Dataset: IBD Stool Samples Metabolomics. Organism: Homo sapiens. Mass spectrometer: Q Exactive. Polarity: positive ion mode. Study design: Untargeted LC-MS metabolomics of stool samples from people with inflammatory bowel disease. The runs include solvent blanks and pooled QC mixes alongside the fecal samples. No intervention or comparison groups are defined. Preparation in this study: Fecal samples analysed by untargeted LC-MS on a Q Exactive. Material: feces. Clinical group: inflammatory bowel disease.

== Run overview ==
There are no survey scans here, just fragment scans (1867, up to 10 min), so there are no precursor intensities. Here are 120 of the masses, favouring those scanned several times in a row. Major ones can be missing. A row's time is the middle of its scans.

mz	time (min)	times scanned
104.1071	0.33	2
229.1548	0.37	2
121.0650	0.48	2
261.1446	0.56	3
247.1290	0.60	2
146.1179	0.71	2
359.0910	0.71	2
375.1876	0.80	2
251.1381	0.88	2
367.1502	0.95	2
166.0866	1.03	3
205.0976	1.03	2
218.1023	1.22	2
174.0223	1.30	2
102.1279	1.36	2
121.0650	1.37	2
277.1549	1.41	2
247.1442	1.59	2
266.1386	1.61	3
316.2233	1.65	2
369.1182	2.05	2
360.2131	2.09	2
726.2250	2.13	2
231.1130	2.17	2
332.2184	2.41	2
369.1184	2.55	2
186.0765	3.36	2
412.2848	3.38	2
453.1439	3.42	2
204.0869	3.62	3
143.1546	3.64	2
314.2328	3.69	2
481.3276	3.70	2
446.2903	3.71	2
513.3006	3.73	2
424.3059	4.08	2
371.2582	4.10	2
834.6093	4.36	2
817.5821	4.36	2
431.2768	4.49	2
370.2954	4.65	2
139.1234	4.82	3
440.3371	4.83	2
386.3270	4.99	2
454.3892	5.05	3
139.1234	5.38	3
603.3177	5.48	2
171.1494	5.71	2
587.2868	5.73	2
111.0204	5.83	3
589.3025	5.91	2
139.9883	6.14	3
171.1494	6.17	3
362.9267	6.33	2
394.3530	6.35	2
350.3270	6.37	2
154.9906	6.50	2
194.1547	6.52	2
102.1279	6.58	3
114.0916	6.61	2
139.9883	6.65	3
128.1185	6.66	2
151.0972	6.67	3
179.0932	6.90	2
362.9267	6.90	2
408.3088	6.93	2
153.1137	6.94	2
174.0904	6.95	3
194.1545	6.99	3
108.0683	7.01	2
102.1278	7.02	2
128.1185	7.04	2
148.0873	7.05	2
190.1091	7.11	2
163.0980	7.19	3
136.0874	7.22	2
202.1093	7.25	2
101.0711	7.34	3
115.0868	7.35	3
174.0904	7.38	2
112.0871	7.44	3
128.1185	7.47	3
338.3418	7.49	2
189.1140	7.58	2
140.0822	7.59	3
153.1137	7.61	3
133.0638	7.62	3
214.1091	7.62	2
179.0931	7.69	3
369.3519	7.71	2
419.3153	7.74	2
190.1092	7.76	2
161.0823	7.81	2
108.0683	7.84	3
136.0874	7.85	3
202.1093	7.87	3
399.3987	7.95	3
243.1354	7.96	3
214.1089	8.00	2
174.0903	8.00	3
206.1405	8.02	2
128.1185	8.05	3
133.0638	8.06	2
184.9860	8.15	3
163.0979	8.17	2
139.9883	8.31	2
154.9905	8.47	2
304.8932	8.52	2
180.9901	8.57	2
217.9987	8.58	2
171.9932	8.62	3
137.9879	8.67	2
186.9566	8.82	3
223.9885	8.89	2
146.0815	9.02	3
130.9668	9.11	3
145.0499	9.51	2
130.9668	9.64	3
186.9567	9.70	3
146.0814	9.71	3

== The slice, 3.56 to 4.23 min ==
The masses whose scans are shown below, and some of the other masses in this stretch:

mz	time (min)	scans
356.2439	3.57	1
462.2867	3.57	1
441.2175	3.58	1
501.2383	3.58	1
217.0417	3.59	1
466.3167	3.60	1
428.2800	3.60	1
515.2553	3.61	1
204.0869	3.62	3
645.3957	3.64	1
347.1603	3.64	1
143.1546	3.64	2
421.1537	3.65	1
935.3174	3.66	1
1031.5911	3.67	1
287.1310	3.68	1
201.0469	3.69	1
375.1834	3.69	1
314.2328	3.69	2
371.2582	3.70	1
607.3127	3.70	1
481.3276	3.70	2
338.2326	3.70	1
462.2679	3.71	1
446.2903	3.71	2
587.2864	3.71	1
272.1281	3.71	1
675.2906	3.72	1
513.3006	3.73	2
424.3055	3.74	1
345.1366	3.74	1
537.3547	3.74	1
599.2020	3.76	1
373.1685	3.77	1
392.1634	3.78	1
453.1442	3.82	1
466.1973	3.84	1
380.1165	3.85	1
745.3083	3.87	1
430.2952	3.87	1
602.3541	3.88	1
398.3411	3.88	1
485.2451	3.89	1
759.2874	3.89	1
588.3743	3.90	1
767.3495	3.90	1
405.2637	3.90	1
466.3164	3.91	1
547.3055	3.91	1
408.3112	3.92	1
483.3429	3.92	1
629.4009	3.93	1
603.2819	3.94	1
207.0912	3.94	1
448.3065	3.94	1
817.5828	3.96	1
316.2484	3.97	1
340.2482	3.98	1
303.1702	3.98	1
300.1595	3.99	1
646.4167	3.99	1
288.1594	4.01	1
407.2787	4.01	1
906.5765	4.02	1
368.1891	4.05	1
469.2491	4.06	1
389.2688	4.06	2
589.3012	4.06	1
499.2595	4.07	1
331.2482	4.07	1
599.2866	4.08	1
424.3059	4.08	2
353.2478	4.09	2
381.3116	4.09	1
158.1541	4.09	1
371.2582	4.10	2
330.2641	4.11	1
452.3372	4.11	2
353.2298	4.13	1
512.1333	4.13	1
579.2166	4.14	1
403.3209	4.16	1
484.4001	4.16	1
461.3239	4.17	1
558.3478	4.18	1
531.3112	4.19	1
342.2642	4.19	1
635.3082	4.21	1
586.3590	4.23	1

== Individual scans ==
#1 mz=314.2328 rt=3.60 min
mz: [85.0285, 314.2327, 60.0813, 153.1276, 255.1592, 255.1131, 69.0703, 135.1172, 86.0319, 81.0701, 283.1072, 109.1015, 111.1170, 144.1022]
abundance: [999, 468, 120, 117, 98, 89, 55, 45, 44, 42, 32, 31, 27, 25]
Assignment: Lipid: CAR 10:1 (C17H31NO4, [M+H]+). Double-bond position and branching are not determined.
Peak assignments: 314.2327: C17H32NO4+ (precursor); 255.1592: C14H23O4+ (loss of C3H9N); 153.1276: C10H17O+ (loss of C7H15NO3); 135.1172: C10H15+ (loss of C7H17NO4); 85.0285: C4H5O2+; 81.0701: C6H9+; 69.0703: C5H9+; 60.0813: C3H10N+

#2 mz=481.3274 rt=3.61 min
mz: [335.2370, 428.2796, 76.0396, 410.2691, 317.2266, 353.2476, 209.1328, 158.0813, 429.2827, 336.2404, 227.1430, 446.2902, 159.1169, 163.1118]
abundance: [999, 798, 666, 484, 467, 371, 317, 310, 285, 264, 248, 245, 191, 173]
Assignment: Tentatively 7-oxo-glycodeoxycholate, CC(CCC(=O)NCC(=O)O)C1CCC2C3C(=O)CC4CC(O)CCC4(C)C3CC(O)C12C (C26H41NO6, [M+NH4]+). Confidence 0.62. Class: Steroids and steroid derivatives.
Peak assignments: 446.2902: C26H40NO5+ (loss of H2O + NH3); 428.2796: C26H38NO4+ (loss of 2 H2O + NH3); 410.2691: C26H36NO3+; 353.2476: C24H33O2+; 335.2370: C24H31O+; 317.2266: C24H29+; 227.1430: C16H19O+; 209.1328: C16H17+; 163.1118: C11H15O+; 159.1169: C12H15+; 158.0813: C7H12NO3+; 76.0396: C2H6NO2+
Candidates for C26H41NO6 [M+NH4]+, with the chance of each: 7-oxo-glycodeoxycholate, CC(CCC(=O)NCC(=O)O)C1CCC2C3C(=O)CC4CC(O)CCC4(C)C3CC(O)C12C 0.62; something else 0.38

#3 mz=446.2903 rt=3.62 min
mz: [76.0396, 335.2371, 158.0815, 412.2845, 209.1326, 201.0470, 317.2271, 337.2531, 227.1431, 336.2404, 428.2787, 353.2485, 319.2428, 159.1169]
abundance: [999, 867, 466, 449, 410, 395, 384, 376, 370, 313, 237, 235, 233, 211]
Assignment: Appears at about the same time as scan 2, and together they fit one molecule, C26H41NO6, as [M+NH4]+ there and [M+H-H2O]+ here. So this ion is probably C26H40NO5+.
Peak assignments: 428.2787: C26H38NO4+ (loss of H2O); 353.2485: C24H33O2+ (loss of C2H7NO3); 337.2531: C24H33O+ (loss of C2H7NO4); 335.2371: C24H31O+; 319.2428: C24H31+; 317.2271: C24H29+; 227.1431: C16H19O+; 209.1326: C16H17+; 159.1169: C12H15+; 158.0815: C7H12NO3+; 76.0396: C2H6NO2+

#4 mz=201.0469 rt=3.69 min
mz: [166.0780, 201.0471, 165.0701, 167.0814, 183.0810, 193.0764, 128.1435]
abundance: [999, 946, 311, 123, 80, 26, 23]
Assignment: Tentatively 4-Chlorobenzhydrol, OC(c1ccccc1)c1ccc(Cl)cc1 (C13H11ClO, [M+H-H2O]+). Confidence 0.55. Class: Benzene and substituted derivatives.
Peak assignments: 201.0471: C13H10Cl+ (precursor); 166.0780: C13H10+•; 165.0701: C13H9+ (loss of HCl)
Candidates for C13H11ClO [M+H-H2O]+, with the chance of each: 4-Chlorobenzhydrol, OC(c1ccccc1)c1ccc(Cl)cc1 0.55; something else 0.45

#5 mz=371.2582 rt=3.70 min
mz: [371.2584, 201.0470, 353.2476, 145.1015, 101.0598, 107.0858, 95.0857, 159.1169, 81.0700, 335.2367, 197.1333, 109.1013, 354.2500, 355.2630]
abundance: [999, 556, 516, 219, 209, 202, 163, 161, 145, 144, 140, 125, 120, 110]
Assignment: Ion C24H35O3+, likely [M+H-2H2O]+ of C24H38O5; structure open. Confidence 0.82. Class: Steroids and steroid derivatives.
Peak assignments: 371.2584: C24H35O3+ (precursor); 353.2476: C24H33O2+ (loss of H2O); 335.2367: C24H31O+ (loss of 2 H2O); 197.1333: C15H17+ (loss of C9H18O3); 159.1169: C12H15+; 145.1015: C11H13+; 109.1013: C8H13+; 107.0858: C8H11+; 101.0598: C5H9O2+; 95.0857: C7H11+; 81.0700: C6H9+
Candidates for C24H38O5 [M+H-2H2O]+, with the chance of each: CC(CCC(=O)O)C1CCC2C3C(O)CC4CC(O)CCC4(C)C3C=C(O)C12C 0.14; something else 0.86

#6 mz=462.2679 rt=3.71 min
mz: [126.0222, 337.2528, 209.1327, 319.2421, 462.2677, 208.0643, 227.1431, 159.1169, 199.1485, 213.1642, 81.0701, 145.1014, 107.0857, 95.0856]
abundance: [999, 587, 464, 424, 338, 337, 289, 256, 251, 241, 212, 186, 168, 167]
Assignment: Ion formula probably C26H40NO4S+. Confidence 0.64.
Peak assignments: 462.2677: C26H40NO4S+ (precursor); 337.2528: C24H33O+ (loss of C2H7NO3S); 319.2421: C24H31+; 227.1431: C16H19O+; 213.1642: C16H21+; 209.1327: C16H17+; 208.0643: C7H14NO4S+; 199.1485: C15H19+; 159.1169: C12H15+; 145.1014: C11H13+; 126.0222: C2H8NO3S+; 107.0857: C8H11+; 95.0856: C7H11+; 81.0701: C6H9+

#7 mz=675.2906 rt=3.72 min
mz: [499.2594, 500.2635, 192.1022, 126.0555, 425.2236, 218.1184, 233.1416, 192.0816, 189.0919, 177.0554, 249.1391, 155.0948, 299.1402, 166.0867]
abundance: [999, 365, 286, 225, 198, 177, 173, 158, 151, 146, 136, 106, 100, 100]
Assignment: Precursor loses C6H8O6 to 499.2594. Small ions: 166.0867 C9H12NO2+, 126.0555 C6H8NO2+. No formula scored well. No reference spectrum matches.

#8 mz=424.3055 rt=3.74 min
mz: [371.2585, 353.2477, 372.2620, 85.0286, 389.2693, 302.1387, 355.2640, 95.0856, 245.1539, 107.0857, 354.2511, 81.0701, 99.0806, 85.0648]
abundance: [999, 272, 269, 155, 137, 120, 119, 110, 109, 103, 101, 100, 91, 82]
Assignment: Appears at about the same time as scan 5, and together they fit one molecule, C24H38O5, as [M+H-2H2O]+ there and [M+NH4]+ here. The ion is then C24H42NO5+.
Peak assignments: 389.2693: C24H37O4+ (loss of H2O + NH3); 371.2585: C24H35O3+ (loss of 2 H2O + NH3); 353.2477: C24H33O2+; 107.0857: C8H11+; 99.0806: C6H11O+; 95.0856: C7H11+; 85.0648: C5H9O+; 85.0286: C4H5O2+; 81.0701: C6H9+

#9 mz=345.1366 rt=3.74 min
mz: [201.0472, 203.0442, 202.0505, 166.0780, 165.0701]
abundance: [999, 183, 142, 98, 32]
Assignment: [M+H]+ of C19H21ClN2O2, probably De(carboxymethoxy) cetirizine acetic acid, O=C(O)CN1CCN(C(c2ccccc2)c2ccc(Cl)cc2)CC1. Confidence 0.77. Class: Benzene and substituted derivatives.
Peak assignments: 201.0472: C13H10Cl+ from *C(c1ccccc1)c1ccc(Cl)cc1
Candidates for C19H21ClN2O2 [M+H]+, with the chance of each: De(carboxymethoxy) cetirizine acetic acid, O=C(O)CN1CCN(C(c2ccccc2)c2ccc(Cl)cc2)CC1 0.77; something else 0.23

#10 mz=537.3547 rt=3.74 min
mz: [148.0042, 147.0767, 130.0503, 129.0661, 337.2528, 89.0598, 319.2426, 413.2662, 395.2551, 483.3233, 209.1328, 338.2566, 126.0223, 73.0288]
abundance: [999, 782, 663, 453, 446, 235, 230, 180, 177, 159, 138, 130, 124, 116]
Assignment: Ion formula probably C29H49N2O7+. The call may need more than this one scan. Confidence 0.78.
Peak assignments: 483.3233: C29H43N2O4+ (loss of 3 H2O); 413.2662: C21H37N2O6+ (loss of C8H12O); 395.2551: C21H35N2O5+ (loss of C8H14O2); 209.1328: C16H17+; 147.0767: C5H11N2O3+; 130.0503: C5H8NO3+; 129.0661: C5H9N2O2+; 73.0288: C3H5O2+

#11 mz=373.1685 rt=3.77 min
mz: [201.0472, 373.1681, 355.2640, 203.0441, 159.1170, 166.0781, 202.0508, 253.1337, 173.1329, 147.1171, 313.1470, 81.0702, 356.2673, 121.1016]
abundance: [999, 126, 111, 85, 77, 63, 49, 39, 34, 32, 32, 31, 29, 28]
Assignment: Ion formula probably C21H26ClN2O2+. Confidence 0.54.
Peak assignments: 373.1681: C21H26ClN2O2+ (precursor); 201.0472: C13H10Cl+ (loss of C8H16N2O2); 159.1170: C12H15+

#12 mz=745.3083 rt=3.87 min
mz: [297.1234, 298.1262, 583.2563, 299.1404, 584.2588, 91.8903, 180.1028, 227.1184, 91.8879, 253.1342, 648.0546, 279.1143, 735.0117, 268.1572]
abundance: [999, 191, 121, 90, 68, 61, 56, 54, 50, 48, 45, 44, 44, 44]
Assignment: Ion formula probably C39H45N4O11+. Confidence 0.66.
Peak assignments: 583.2563: C33H35N4O6+ (loss of C6H10O5); 299.1404: C17H19N2O3+; 297.1234: C17H17N2O3+; 279.1143: C17H15N2O2+; 253.1342: C16H17N2O+; 227.1184: C14H15N2O+; 180.1028: C10H14NO2+

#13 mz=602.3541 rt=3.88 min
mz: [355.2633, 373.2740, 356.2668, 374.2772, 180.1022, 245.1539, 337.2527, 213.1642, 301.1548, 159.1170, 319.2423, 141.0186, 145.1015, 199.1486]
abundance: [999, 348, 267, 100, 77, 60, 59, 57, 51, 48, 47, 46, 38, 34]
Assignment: Composition C30H52NO11+; not identified further. Much of the strong signal is not assigned to this ion.

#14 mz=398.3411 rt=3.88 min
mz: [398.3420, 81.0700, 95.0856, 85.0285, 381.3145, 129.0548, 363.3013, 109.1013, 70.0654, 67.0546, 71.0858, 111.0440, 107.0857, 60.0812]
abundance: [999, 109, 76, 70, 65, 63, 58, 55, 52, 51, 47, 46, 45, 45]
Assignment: Ion formula probably C27H44NO+. A better scan would help confirm this. Confidence 0.77.
Peak assignments: 398.3420: C27H44NO+ (precursor); 381.3145: C27H41O+ (loss of NH3); 109.1013: C8H13+; 107.0857: C8H11+; 95.0856: C7H11+; 81.0700: C6H9+; 71.0858: C5H11+; 70.0654: C4H8N+; 67.0546: C5H7+; 60.0812: C3H10N+
Candidates, with the chance of each: Solanidine, CC1CCC2C(C)C3C(CC4C5CC=C6CC(O)CCC6(C)C5CCC43C)N2C1 as [M+H]+ 0.16; Teinemine, CC1CCC(C(C)C2C(O)CC3C4CC=C5CC(O)CCC5(C)C4CCC32C)NC1 as [M+H-H2O]+ 0.08; CC1=C2CC3C(CC=C4CC(O)CCC43C)C2CCC1C(C)C1CCC(C)CN1 as [M+H]+ 0.03; something else 0.73

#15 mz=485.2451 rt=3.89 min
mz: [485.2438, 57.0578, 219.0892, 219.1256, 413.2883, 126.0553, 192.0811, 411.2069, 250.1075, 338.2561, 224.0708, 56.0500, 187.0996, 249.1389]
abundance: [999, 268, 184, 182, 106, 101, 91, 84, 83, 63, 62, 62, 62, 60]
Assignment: Small ions: 126.0553 C6H8NO2+, 56.0500 C3H6N+. No formula scored well. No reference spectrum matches.

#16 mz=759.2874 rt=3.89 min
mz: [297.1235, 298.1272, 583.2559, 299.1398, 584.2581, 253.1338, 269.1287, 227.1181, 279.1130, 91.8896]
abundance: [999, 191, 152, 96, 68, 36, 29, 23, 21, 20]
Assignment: Ion C39H43N4O12+, likely [M+H]+ of C39H42N4O12; structure open. Confidence 0.88. Class: Tetrapyrroles and derivatives.
Peak assignments: 583.2559: C33H35N4O6+ (loss of C6H8O6); 299.1398: C17H19N2O3+; 297.1235: C17H17N2O3+

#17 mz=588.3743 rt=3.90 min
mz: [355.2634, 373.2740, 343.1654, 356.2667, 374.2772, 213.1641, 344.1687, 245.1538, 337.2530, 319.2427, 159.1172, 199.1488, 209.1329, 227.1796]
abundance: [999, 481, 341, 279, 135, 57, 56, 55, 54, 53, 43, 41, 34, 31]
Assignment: Ion C30H54NO10+, likely [M+NH4]+ of C30H50O10; structure open. Much of the strong signal is not assigned to this ion.

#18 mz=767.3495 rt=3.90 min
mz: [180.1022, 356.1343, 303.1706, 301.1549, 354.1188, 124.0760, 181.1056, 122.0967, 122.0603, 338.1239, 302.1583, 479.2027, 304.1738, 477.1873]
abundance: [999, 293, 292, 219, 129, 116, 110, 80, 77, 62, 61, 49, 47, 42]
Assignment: Ion C39H51N4O12+, likely [M+H]+ of C39H50N4O12; structure open. Confidence 0.80. Class: Tetrapyrroles and derivatives.
Peak assignments: 479.2027: C23H31N2O9+; 477.1873: C23H29N2O9+; 356.1343: C16H22NO8+; 354.1188: C16H20NO8+; 338.1239: C16H20NO7+; 303.1706: C17H23N2O3+; 301.1549: C17H21N2O3+; 180.1022: C10H14NO2+; 124.0760: C7H10NO+; 122.0967: C8H12N+; 122.0603: C7H8NO+

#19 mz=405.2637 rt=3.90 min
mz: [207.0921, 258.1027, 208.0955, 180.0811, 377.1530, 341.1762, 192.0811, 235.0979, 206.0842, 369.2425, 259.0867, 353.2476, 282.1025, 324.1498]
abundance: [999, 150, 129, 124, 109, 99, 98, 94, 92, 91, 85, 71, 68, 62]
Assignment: Ion formula probably C24H37O5+. A better scan would help confirm this. Much of the strong signal is not assigned to this ion.

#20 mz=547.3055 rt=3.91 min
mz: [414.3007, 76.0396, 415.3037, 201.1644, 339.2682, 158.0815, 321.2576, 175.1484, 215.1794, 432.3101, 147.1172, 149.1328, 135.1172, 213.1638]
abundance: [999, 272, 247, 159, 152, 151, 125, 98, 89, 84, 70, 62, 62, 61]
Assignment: Composition C26H47N2O8S+; not identified further.

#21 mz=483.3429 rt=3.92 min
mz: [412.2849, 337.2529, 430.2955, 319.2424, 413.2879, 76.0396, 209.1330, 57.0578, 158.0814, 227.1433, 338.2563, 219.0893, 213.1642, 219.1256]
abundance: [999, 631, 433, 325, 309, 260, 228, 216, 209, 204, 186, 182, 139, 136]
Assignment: Level 3: C26H43NO6 | [M+NH4]+ | glycocholic acid or isomer | CC(CCC(=O)NCC(=O)O)C1CCC2C3C(O)CC4CC(O)CCC4(C)C3CC(O)C12C. Compound class: Lipids and lipid-like molecules > Steroids and steroid derivatives.
Peak assignments: 430.2955: C26H40NO4+ (loss of 2 H2O + NH3); 412.2849: C26H38NO3+; 337.2529: C24H33O+; 319.2424: C24H31+; 227.1433: C16H19O+; 213.1642: C16H21+; 209.1330: C16H17+; 158.0814: C7H12NO3+; 76.0396: C2H6NO2+

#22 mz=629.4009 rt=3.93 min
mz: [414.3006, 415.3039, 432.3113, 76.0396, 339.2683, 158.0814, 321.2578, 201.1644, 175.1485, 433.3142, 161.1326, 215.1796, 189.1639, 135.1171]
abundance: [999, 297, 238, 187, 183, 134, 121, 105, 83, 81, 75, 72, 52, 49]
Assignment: Ion C32H57N2O10+, likely [M+NH4]+ of C32H53NO10; structure open.

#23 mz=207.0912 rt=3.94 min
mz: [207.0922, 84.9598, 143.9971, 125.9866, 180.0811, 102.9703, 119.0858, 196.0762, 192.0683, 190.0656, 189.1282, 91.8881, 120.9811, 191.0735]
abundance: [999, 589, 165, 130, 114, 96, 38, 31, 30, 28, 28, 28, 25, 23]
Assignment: Likely calcium adduct ion: CaC8H15N4+. Confidence 0.71.

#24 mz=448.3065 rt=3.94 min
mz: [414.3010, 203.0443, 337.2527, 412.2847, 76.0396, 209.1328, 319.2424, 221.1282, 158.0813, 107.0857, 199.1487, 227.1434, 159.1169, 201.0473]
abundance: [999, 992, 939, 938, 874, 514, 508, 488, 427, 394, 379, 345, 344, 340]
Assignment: Elutes with scan 21, and the two masses fit one molecule, C26H43NO6, as [M+NH4]+ there and [M+H-H2O]+ here. So this ion is probably C26H42NO5+.
Peak assignments: 412.2847: C26H38NO3+ (loss of 2 H2O); 337.2527: C24H33O+; 319.2424: C24H31+; 227.1434: C16H19O+; 209.1328: C16H17+; 199.1487: C15H19+; 159.1169: C12H15+; 158.0813: C7H12NO3+; 107.0857: C8H11+; 76.0396: C2H6NO2+

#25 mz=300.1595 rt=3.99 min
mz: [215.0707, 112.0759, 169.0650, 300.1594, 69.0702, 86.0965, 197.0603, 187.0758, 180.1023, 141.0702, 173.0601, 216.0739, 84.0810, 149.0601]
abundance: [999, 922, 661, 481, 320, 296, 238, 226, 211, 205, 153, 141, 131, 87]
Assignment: Tentatively O=C(C=CC=CC=Cc1ccc(O)c(O)c1)N1CCCCC1 (C18H21NO3, [M+H]+). Confidence 0.55.
Peak assignments: 300.1594: C18H22NO3+ (precursor); 215.0707: C13H11O3+ (loss of C5H11N); 197.0603: C13H9O2+ (loss of C5H13NO); 187.0758: C12H11O2+ (loss of C6H11NO); 180.1023: C10H14NO2+ (loss of C8H8O); 173.0601: C11H9O2+ (loss of C7H13NO); 169.0650: C12H9O+ (loss of C6H13NO2); 149.0601: C9H9O2+ (loss of C9H13NO); 141.0702: C11H9+ (loss of C7H13NO3); 112.0759: C6H10NO+ (loss of C12H12O2); 86.0965: C5H12N+; 84.0810: C5H10N+; 69.0702: C5H9+
Candidates for C18H21NO3 [M+H]+, with the chance of each: O=C(C=CC=CC=Cc1ccc(O)c(O)c1)N1CCCCC1 0.55; something else 0.45

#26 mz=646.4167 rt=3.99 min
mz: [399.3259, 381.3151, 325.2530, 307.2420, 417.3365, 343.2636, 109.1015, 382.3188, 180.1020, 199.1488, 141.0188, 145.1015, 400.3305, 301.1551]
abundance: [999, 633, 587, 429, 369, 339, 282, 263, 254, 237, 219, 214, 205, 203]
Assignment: Composition C33H60NO11+; not identified further. Confidence 0.96. Class: Steroids and steroid derivatives. A better scan would help confirm this.
Peak assignments: 417.3365: C27H45O3+; 343.2636: C23H35O2+; 325.2530: C23H33O+; 307.2420: C23H31+; 199.1488: C15H19+; 180.1020: C10H14NO2+; 145.1015: C11H13+; 141.0188: C6H5O4+; 109.1015: C8H13+

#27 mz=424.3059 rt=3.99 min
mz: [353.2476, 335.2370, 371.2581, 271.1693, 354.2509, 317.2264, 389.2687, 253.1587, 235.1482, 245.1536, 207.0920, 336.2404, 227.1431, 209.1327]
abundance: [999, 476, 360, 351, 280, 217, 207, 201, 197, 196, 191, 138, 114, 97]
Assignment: Tentatively 7-Ketodeoxycholic acid, CC(CCC(=O)O)C1CCC2C3C(=O)CC4CC(O)CCC4(C)C3CC(O)C12C (C24H38O5, [M+NH4]+). Confidence 0.67. Class: Steroids and steroid derivatives.
Peak assignments: 389.2687: C24H37O4+ (loss of H2O + NH3); 371.2581: C24H35O3+ (loss of 2 H2O + NH3); 353.2476: C24H33O2+; 335.2370: C24H31O+; 227.1431: C16H19O+; 209.1327: C16H17+
Candidates for C24H38O5 [M+NH4]+, with the chance of each: 7-Ketodeoxycholic acid, CC(CCC(=O)O)C1CCC2C3C(=O)CC4CC(O)CCC4(C)C3CC(O)C12C 0.67; something else 0.33

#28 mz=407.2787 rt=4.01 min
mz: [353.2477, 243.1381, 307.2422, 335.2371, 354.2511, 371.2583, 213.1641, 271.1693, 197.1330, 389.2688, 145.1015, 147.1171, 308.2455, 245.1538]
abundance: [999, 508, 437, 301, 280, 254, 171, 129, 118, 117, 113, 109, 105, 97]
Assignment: Comes out with scan 27, and the two masses fit one molecule, C24H38O5, as [M+NH4]+ there and [M+H]+ here. From this scan alone: [M+H]+, C24H38O5, C(CC(C)C1CCC2C3C(O)CC4CC(O)CCC4(C)C3CC(=O)C12C)C(=O)O, 3-alpha-7-beta-12-keto [level 2] Regioisomers cannot be ruled out by MS2. Belongs to Lipids and lipid-like molecules / Steroids and steroid derivatives.
Peak assignments: 389.2688: C24H37O4+ (loss of H2O); 371.2583: C24H35O3+ (loss of 2 H2O); 353.2477: C24H33O2+ (loss of 3 H2O); 335.2371: C24H31O+; 307.2422: C23H31+; 245.1538: C16H21O2+ (loss of C8H18O3); 213.1641: C16H21+ (loss of C8H18O5); 197.1330: C15H17+; 147.1171: C11H15+; 145.1015: C11H13+

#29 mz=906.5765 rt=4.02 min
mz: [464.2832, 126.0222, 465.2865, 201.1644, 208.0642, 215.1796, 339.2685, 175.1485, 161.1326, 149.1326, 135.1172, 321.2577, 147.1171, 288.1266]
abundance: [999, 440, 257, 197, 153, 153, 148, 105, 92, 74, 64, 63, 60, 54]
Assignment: Small ions: 161.1326 C12H17+, 149.1326 C11H17+, 147.1171 C11H15+, 135.1172 C10H15+. No formula scored well. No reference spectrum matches.

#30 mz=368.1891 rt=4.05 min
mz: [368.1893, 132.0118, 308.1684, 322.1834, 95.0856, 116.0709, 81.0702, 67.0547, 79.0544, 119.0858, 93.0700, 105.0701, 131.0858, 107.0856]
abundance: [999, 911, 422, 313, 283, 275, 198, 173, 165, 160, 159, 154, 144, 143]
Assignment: Ion C19H30NO4S+, likely [M+H]+ of C19H29NO4S; structure open. Confidence 0.90.
Peak assignments: 368.1893: C19H30NO4S+ (precursor); 322.1834: C18H28NO2S+ (loss of CH2O2); 308.1684: C17H26NO2S+ (loss of C2H4O2); 132.0118: C4H6NO2S+; 131.0858: C10H11+; 119.0858: C9H11+; 116.0709: C5H10NO2+; 107.0856: C8H11+; 105.0701: C8H9+; 95.0856: C7H11+; 93.0700: C7H9+; 81.0702: C6H9+; 79.0544: C6H7+; 67.0547: C5H7+

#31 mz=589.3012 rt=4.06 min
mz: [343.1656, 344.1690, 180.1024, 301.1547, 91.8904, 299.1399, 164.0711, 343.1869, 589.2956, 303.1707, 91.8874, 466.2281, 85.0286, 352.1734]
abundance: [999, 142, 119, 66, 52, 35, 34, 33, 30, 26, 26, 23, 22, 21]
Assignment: Ion C33H41N4O6+, likely [M+H]+ of C33H40N4O6; structure open. Confidence 0.96. Class: Tetrapyrroles and derivatives.
Peak assignments: 343.1656: C19H23N2O4+; 301.1547: C17H21N2O3+; 180.1024: C10H14NO2+
Candidates for C33H40N4O6 [M+H]+, with the chance of each: C=CC1=C(C)C(CC2=NC(=Cc3[nH]c(CC4NC(=O)C(C)=C4CC)c(C)c3CCC(=O)O)C(CCC(=O)O)=C2C)NC1=O 0.40; something else 0.60

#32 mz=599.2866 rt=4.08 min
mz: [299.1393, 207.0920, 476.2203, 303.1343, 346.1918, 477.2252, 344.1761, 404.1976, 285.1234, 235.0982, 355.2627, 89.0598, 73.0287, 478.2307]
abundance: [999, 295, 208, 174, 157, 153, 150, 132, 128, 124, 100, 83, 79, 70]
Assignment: Ion C34H39N4O6+, likely [M+H]+ of C34H38N4O6; structure open. Confidence 0.72. Class: Tetrapyrroles and derivatives.
Peak assignments: 477.2252: C27H31N3O5+•; 404.1976: C24H26N3O3+ (loss of C10H13NO3); 346.1918: C22H24N3O+; 344.1761: C22H22N3O+; 303.1343: C16H19N2O4+; 299.1393: C17H19N2O3+; 285.1234: C16H17N2O3+; 235.0982: C14H11N4+; 207.0920: C14H11N2+; 73.0287: C3H5O2+

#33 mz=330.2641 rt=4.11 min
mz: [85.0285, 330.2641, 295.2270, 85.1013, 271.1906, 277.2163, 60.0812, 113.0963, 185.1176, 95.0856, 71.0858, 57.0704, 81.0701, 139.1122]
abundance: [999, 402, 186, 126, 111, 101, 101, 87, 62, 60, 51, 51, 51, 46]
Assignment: Level 3: CAR 11:0 | C18H35NO4 | [M+H]+. Branching and the place of the chain on the backbone are not determined.
Peak assignments: 330.2641: C18H36NO4+ (precursor); 295.2270: C18H31O3+ (loss of H2O + NH3); 277.2163: C18H29O2+ (loss of 2 H2O + NH3); 271.1906: C15H27O4+ (loss of C3H9N); 185.1176: C10H17O3+ (loss of C8H19NO); 139.1122: C9H15O+ (loss of C9H21NO3); 113.0963: C7H13O+; 95.0856: C7H11+; 85.1013: C6H13+; 85.0285: C4H5O2+; 81.0701: C6H9+; 71.0858: C5H11+; 60.0812: C3H10N+; 57.0704: C4H9+

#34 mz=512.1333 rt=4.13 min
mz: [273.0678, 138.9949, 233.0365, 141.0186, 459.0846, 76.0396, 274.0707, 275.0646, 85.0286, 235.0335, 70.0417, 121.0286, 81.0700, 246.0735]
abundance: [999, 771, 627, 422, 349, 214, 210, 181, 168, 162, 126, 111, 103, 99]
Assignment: Composition C23H27ClNO10+; not identified further. Confidence 0.91. Class: Benzene and substituted derivatives.
Peak assignments: 459.0846: C23H20ClO8+ (loss of 2 H2O + NH3); 275.0646: C10H13NO8+•; 273.0678: C16H14ClO2+; 246.0735: C7H17ClNO6+; 235.0335: C7H9NO8+•; 233.0365: C13H10ClO2+; 141.0186: C6H5O4+; 138.9949: C7H4ClO+; 121.0286: C7H5O2+; 85.0286: C4H5O2+; 81.0700: C6H9+

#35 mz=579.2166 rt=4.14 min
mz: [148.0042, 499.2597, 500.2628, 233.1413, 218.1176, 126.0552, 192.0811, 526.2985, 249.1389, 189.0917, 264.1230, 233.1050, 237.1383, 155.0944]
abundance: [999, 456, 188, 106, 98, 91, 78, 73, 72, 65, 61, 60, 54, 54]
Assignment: Precursor loses SO3 to 499.2597. Small ions: 126.0552 C6H8NO2+. No formula scored well. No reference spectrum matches.

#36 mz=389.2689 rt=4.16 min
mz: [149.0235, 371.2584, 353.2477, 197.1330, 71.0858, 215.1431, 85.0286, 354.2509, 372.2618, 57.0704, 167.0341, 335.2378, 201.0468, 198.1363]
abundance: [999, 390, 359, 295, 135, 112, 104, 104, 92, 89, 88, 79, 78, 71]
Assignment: Appears at about the same time as scan 28, and together they fit one molecule, C24H38O5, as [M+H]+ there and [M+H-H2O]+ here. That would make the ion C24H37O4+.
Peak assignments: 371.2584: C24H35O3+ (loss of H2O); 353.2477: C24H33O2+ (loss of 2 H2O); 335.2378: C24H31O+ (loss of 3 H2O); 215.1431: C15H19O+ (loss of C9H18O3); 197.1330: C15H17+ (loss of C9H20O4); 167.0341: C8H7O4+; 149.0235: C8H5O3+; 85.0286: C4H5O2+; 71.0858: C5H11+; 57.0704: C4H9+

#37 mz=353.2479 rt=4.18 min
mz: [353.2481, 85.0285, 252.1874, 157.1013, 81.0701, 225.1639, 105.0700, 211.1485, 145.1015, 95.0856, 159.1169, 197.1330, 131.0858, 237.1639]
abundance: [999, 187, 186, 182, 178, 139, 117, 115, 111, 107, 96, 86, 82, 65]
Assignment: Composition C24H33O2+; not identified further. Confidence 1.00. Class: Steroids and steroid derivatives.
Peak assignments: 353.2481: C24H33O2+ (precursor); 252.1874: C19H24+•; 237.1639: C18H21+ (loss of C6H12O2); 225.1639: C17H21+ (loss of C7H12O2); 211.1485: C16H19+ (loss of C8H14O2); 197.1330: C15H17+ (loss of C9H16O2); 159.1169: C12H15+ (loss of C12H18O2); 157.1013: C12H13+ (loss of C12H20O2); 145.1015: C11H13+; 131.0858: C10H11+; 105.0700: C8H9+; 95.0856: C7H11+; 85.0285: C4H5O2+; 81.0701: C6H9+

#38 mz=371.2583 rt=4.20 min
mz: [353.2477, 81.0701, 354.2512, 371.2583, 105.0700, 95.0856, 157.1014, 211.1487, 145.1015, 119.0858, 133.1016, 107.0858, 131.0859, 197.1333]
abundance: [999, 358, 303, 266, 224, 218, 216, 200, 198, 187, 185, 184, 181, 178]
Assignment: Elutes with scan 28, and the two masses fit one molecule, C24H38O5, as [M+H]+ there and [M+H-2H2O]+ here. That would make the ion C24H35O3+.
Peak assignments: 371.2583: C24H35O3+ (precursor); 353.2477: C24H33O2+ (loss of H2O); 211.1487: C16H19+ (loss of C8H16O3); 197.1333: C15H17+ (loss of C9H18O3); 157.1014: C12H13+; 145.1015: C11H13+; 133.1016: C10H13+; 131.0859: C10H11+; 119.0858: C9H11+; 107.0858: C8H11+; 105.0700: C8H9+; 95.0856: C7H11+; 81.0701: C6H9+
Candidates for C24H38O5 [M+H-2H2O]+, with the chance of each: 3beta,7alpha,12alpha-Trihydroxychol-5-en-24-oic Acid, CC(CCC(=O)O)C1CCC2C3C(O)C=C4CC(O)CCC4(C)C3CC(O)C12C 0.06; CC(CCC(=O)O)C1CCC2C3C(O)C=C4CC(O)CCC4(C)C3C(O)CC12C 0.04; something else 0.90

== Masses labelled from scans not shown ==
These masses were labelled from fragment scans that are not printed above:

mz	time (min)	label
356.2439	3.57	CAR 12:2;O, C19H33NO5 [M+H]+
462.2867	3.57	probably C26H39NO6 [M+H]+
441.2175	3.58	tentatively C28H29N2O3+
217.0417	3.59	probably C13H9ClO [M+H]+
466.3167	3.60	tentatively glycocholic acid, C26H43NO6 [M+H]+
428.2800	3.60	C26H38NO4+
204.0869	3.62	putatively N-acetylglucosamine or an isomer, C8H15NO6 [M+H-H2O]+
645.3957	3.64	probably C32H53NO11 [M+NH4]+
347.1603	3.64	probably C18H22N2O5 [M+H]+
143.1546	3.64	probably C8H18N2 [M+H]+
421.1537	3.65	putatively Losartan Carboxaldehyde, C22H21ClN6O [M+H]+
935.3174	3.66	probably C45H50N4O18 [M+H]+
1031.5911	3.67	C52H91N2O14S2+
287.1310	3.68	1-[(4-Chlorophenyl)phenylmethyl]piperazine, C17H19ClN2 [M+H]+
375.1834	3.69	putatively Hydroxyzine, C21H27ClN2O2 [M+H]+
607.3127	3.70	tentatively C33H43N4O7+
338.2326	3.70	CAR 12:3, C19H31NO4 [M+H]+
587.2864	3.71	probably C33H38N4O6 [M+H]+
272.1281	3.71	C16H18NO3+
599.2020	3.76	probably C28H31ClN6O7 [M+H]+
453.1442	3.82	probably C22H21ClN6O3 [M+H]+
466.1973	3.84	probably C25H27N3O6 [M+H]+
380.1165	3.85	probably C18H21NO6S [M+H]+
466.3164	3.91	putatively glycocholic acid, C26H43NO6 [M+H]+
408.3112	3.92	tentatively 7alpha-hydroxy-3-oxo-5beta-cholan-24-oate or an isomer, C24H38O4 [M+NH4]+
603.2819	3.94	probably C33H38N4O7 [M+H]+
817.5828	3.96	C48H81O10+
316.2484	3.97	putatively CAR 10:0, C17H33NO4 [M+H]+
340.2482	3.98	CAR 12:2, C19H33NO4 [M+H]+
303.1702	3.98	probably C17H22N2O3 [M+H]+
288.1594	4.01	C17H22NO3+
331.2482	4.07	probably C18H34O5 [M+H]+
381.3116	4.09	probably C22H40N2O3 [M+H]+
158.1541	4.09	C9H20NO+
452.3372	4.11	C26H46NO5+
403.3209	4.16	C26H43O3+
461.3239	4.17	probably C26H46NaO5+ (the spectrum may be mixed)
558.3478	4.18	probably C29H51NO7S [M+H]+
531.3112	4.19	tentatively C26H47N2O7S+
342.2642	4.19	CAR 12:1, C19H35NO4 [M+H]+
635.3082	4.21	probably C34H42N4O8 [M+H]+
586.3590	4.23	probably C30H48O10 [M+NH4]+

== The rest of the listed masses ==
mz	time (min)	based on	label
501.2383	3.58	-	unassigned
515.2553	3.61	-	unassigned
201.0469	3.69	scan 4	tentatively 4-Chlorobenzhydrol, C13H11ClO [M+H-H2O]+
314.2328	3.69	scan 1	CAR 10:1, C17H31NO4 [M+H]+
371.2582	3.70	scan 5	probably C24H38O5 [M+H-2H2O]+
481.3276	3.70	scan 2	tentatively 7-oxo-glycodeoxycholate, C26H41NO6 [M+NH4]+
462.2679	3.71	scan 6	tentatively C26H40NO4S+
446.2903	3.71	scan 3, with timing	probably [M+H-H2O]+ of the molecule that gives 481.3276 (tentatively 7-oxo-glycodeoxycholate)
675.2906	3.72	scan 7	unassigned
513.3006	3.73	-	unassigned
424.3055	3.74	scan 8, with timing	probably [M+NH4]+ of the molecule that gives 371.2582 (C24H38O5)
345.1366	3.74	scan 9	likely De(carboxymethoxy) cetirizine acetic acid, C19H21ClN2O2 [M+H]+
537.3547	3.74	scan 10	tentatively C29H49N2O7+
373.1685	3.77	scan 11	tentatively C21H26ClN2O2+
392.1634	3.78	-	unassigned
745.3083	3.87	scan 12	tentatively C39H45N4O11+
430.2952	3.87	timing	probably [M+H-2H2O]+ of the molecule that gives 466.3164 (putatively glycocholic acid)
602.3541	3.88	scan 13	probably C30H52NO11+ (the spectrum may be mixed)
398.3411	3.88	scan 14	tentatively C27H44NO+
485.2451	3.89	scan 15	unassigned
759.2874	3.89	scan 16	probably C39H42N4O12 [M+H]+
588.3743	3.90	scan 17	probably C30H50O10 [M+NH4]+ (the spectrum may be mixed)
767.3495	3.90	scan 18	probably C39H50N4O12 [M+H]+
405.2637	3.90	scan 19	tentatively C24H37O5+ (the spectrum may be mixed)
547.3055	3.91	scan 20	probably C26H47N2O8S+
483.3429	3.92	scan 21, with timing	probably [M+NH4]+ of the molecule that gives 466.3164 (putatively glycocholic acid)
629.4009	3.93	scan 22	probably C32H53NO10 [M+NH4]+
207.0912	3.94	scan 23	probably a calcium adduct ion
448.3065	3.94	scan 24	C26H42NO5+
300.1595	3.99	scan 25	tentatively O=C(C=CC=CC=Cc1ccc(O)c(O)c1)N1CCCCC1, C18H21NO3 [M+H]+
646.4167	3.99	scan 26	probably C33H60NO11+
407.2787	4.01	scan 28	putatively 3-alpha-7-beta-12-keto, C24H38O5 [M+H]+
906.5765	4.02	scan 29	unassigned
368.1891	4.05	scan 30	probably C19H29NO4S [M+H]+
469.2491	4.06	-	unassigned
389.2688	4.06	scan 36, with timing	probably [M+H-H2O]+ of the molecule that gives 407.2787 (putatively 3-alpha-7-beta-12-keto)
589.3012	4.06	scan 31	probably C33H40N4O6 [M+H]+
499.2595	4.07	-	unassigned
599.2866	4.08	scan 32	probably C34H38N4O6 [M+H]+
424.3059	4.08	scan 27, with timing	tentatively 7-Ketodeoxycholic acid, C24H38O5 [M+NH4]+, though it may just be [M+NH4]+ of the molecule that gives 407.2787 (putatively 3-alpha-7-beta-12-keto)
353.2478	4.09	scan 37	C24H33O2+
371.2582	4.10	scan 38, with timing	probably [M+H-2H2O]+ of the molecule that gives 407.2787 (putatively 3-alpha-7-beta-12-keto)
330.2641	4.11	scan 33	CAR 11:0, C18H35NO4 [M+H]+
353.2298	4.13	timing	probably [M+Na]+ of the molecule that gives 331.2482 (C18H34O5)
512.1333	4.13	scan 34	C23H27ClNO10+
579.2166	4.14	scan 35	unassigned
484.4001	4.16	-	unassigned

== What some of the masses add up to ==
- At 3.70 min, 2 masses probably come from one molecule, C24H38O5: 371.2582 [M+H-2H2O]+ and 424.3055 [M+NH4]+.
- At 3.70 min, 2 masses probably come from one molecule, tentatively 7-oxo-glycodeoxycholate (C26H41NO6): 481.3276 [M+NH4]+ and 446.2903 [M+H-H2O]+.
- At 3.91 min, 3 masses probably come from one molecule, putatively glycocholic acid (C26H43NO6): 466.3164 [M+H]+, 483.3429 [M+NH4]+ and 430.2952 [M+H-2H2O]+.
- At 4.01 min, 3 masses probably come from one molecule, putatively 3-alpha-7-beta-12-keto (C24H38O5): 407.2787 [M+H]+, 389.2688 [M+H-H2O]+ and 371.2582 [M+H-2H2O]+.
- At 4.07 min, 2 masses probably come from one molecule, C18H34O5: 331.2482 [M+H]+ and 353.2298 [M+Na]+.